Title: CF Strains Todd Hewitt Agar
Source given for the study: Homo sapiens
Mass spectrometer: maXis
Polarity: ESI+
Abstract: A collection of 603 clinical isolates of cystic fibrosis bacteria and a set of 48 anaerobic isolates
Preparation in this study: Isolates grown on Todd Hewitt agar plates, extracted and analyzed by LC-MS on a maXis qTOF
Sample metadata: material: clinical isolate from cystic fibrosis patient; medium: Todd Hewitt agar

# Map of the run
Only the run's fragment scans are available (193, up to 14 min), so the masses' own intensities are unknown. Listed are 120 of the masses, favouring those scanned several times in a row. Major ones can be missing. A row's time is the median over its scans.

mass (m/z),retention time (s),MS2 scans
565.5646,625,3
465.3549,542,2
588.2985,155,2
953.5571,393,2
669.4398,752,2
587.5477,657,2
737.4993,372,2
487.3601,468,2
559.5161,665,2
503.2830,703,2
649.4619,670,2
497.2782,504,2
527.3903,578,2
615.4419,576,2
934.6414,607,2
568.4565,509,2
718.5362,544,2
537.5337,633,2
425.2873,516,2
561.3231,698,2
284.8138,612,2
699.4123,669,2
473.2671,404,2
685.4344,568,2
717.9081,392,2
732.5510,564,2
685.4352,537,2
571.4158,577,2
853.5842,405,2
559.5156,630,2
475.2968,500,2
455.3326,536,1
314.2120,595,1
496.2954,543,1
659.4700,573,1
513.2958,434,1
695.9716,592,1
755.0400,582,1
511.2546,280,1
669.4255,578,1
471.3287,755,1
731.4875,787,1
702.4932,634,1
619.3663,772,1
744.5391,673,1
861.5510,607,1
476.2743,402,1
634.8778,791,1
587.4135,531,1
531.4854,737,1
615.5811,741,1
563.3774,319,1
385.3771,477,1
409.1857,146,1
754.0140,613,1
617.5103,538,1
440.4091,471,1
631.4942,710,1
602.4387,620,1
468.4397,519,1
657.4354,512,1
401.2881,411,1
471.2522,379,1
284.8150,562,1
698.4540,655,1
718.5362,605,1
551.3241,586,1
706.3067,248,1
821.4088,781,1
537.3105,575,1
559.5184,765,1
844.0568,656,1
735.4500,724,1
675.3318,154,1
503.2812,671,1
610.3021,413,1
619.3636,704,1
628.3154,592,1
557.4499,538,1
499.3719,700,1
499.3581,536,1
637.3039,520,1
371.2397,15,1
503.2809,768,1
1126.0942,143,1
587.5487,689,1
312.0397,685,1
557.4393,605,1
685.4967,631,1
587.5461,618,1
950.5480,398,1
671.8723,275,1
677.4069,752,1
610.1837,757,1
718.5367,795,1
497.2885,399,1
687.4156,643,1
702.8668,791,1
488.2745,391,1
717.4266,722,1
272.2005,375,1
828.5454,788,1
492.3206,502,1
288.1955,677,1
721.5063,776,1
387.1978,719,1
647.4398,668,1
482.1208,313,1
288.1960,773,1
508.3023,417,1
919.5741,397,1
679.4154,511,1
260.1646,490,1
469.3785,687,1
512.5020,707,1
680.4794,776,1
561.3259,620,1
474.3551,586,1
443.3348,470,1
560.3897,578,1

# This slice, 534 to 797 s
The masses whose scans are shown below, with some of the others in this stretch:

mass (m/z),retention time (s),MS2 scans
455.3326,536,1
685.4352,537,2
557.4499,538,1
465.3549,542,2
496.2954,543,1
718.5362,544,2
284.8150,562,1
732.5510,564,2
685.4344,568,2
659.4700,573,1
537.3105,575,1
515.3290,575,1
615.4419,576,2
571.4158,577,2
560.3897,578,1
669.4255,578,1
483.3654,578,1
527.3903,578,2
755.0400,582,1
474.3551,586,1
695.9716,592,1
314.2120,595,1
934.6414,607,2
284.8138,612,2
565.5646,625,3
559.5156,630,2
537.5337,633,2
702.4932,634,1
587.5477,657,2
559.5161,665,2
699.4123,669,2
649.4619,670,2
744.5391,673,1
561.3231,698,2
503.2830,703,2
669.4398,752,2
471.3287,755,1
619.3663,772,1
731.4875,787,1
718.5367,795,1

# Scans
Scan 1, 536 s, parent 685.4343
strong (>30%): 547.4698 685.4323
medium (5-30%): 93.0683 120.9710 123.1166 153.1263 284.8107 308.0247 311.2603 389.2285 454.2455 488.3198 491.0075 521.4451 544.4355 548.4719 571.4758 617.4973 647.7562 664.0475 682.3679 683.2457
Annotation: The ion is C42H63NaO4P+. This ion alone may not settle the call.

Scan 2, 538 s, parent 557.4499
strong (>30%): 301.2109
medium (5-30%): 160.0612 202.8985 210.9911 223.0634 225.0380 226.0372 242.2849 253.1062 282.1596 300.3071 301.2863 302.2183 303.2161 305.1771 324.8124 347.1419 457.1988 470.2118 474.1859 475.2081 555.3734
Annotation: Best ion formula, uncertain: C31H61N2O6+. A better scan would help confirm this.
Assigned peaks:
  301.2109 C15H29N2O4+
  253.1062 C13H17O5+
  242.2849 C16H36N+
  160.0612 C6H10NO4+

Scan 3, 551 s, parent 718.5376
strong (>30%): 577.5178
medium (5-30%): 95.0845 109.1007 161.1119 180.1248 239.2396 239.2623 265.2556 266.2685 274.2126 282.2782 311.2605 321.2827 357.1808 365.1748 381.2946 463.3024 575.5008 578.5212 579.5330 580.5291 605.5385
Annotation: Fragments are those of a phosphatidylethanolamine. Mass fits PE 34:1, C39H76NO8P, as [M+H]+. Only the total of carbons and double bonds is known.
Assigned peaks:
  580.5291 C36H70NO4+
  579.5330 C37H71O4+
  577.5178 C37H69O4+
  575.5008 C37H67O4+
  282.2782 C18H36NO+
  109.1007 C8H13+
  95.0845 C7H11+

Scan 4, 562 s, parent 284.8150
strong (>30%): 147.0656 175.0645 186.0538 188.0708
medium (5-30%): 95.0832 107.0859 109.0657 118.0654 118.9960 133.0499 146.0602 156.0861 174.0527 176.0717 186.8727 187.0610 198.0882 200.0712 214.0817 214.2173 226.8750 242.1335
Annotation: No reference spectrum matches. No formula scored well.

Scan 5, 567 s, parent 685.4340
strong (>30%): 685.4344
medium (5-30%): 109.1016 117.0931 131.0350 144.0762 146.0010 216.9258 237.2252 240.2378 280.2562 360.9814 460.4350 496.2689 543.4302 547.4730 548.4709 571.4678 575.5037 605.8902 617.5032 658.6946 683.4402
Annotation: Best ion formula, uncertain: C42H63NaO4P+. This ion alone may not settle the call.

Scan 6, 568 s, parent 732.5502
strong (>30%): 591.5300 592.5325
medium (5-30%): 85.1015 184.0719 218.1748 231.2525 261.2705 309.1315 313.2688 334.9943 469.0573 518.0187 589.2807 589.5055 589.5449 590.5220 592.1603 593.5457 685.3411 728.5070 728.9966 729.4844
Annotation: Best ion formula, uncertain: C40H79NO8P+. Likely class: Glycerophospholipids.
Assigned peaks:
  593.5457 C38H73O4+
  591.5300 C38H71O4+
  590.5220 C34H73NO4P+
  218.1748 C11H24NO3+
  184.0719 C5H15NO4P+
  85.1015 C6H13+

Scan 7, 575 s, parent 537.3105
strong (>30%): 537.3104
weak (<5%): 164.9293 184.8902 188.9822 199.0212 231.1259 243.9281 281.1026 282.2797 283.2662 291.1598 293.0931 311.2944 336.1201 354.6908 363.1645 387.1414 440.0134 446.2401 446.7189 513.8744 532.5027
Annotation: Best ion formula, uncertain: C31H47NaO4P+. This ion alone may not settle the call.

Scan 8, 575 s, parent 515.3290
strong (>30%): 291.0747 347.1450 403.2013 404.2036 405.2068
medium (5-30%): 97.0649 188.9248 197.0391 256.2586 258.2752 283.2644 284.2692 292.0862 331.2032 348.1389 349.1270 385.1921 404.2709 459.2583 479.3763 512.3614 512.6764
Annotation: Best ion formula, uncertain: C31H48O4P+. Some main peaks are unassigned, so the spectrum may be mixed.

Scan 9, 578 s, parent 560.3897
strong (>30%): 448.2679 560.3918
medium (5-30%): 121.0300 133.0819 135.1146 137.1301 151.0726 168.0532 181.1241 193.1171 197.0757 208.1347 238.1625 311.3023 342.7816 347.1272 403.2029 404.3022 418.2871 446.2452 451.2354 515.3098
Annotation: Best ion formula, uncertain: C31H55NNaO6+. A better scan would help confirm this.

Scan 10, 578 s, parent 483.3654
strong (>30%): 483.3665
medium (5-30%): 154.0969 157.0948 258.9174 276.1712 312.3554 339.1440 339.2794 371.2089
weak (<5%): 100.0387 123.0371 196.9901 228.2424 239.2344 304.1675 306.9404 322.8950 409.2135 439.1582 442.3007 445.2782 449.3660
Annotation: Best ion formula, uncertain: C26H52NaO6+. This ion alone may not settle the call.

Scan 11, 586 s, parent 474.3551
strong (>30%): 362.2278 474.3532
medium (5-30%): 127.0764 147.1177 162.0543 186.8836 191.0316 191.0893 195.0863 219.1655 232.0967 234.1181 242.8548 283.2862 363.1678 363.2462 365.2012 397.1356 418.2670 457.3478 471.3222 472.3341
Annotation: Best ion formula, uncertain: C29H48NO4+. A better scan would help confirm this.

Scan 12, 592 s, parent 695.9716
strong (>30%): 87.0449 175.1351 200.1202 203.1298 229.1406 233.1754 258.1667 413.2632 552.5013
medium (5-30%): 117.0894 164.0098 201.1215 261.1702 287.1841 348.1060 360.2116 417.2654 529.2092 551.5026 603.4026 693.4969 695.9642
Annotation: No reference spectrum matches. No formula scored well. By mass alone: 87.0449 C4H7O2+.

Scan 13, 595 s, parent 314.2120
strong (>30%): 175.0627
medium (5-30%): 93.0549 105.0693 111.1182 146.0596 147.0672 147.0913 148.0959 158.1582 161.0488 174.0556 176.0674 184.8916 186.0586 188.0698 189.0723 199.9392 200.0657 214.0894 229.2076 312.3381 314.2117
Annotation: Ion C20H28NO2+, likely [M+H]+ of C20H27NO2; structure open. Some main peaks are unassigned, so the spectrum may be mixed.

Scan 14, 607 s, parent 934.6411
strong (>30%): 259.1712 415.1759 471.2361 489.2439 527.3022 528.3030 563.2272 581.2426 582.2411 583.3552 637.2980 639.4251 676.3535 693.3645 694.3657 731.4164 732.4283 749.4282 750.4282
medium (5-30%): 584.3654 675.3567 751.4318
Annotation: Best ion formula, uncertain: C56H88NO10+. This ion alone may not settle the call.
Assigned peaks:
  749.4282 C44H61O10+
  693.3645 C40H53O10+
  639.4251 C39H59O7+
  637.2980 C36H45O10+
  471.2361 C27H35O7+
  415.1759 C23H27O7+

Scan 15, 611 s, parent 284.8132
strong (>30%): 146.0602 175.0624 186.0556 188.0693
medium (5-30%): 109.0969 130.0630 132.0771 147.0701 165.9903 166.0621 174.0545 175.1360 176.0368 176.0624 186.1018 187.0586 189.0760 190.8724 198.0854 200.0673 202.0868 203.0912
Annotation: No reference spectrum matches. No formula scored well.

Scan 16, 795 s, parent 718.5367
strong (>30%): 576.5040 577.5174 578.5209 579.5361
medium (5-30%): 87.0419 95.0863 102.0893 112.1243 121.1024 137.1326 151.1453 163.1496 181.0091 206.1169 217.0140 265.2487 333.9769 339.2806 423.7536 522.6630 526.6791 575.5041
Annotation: PE 34:1, C39H76NO8P, [M+H]+; phosphatidylethanolamine by its class-specific fragments.
Assigned peaks:
  579.5361 C37H71O4+
  577.5174 C37H69O4+
  575.5041 C37H67O4+
  206.1169 C12H16NO2+
  137.1326 C10H17+
  95.0863 C7H11+

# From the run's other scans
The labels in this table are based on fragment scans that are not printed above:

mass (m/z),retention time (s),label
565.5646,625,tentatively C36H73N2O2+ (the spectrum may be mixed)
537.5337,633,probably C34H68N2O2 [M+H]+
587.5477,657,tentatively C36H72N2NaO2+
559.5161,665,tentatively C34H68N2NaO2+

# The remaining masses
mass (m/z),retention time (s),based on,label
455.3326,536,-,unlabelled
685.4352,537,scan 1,probably C42H63NaO4P+
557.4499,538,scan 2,tentatively C31H61N2O6+
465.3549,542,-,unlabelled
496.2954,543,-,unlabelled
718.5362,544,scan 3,"PE 34:1, C39H76NO8P [M+H]+"
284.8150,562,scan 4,unlabelled
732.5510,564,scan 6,tentatively C40H79NO8P+
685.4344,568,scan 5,tentatively C42H63NaO4P+
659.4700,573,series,"likely an ethoxylated polymer, one of a series 44.026 Da apart in neutral mass"
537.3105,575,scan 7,tentatively C31H47NaO4P+
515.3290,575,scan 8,tentatively C31H48O4P+ (the spectrum may be mixed)
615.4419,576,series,"likely an ethoxylated polymer, one of a series 44.026 Da apart in neutral mass"
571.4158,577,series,"likely an ethoxylated polymer, one of a series 44.026 Da apart in neutral mass"
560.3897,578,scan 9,tentatively C31H55NNaO6+
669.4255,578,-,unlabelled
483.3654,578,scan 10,"tentatively C26H52NaO6+, in a PEG-type series, so probably a contaminant"
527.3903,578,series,"likely an ethoxylated polymer, one of a series 44.026 Da apart in neutral mass"
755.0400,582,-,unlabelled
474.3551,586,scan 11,tentatively C29H48NO4+
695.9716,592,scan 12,unlabelled
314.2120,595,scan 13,probably C20H27NO2 [M+H]+ (the spectrum may be mixed)
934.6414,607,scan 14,tentatively C56H88NO10+
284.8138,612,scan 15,unlabelled
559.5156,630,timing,probably [M+Na]+ of the molecule that gives 537.5337 (C34H68N2O2)
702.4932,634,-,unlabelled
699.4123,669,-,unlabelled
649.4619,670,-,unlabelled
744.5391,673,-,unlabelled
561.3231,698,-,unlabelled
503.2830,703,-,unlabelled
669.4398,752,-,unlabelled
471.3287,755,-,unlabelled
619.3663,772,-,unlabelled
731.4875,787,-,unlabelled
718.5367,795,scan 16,"PE 34:1, C39H76NO8P [M+H]+"

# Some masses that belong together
- At 633 s, 2 masses probably come from one molecule, C34H68N2O2: 537.5337 [M+H]+ and 559.5156 [M+Na]+.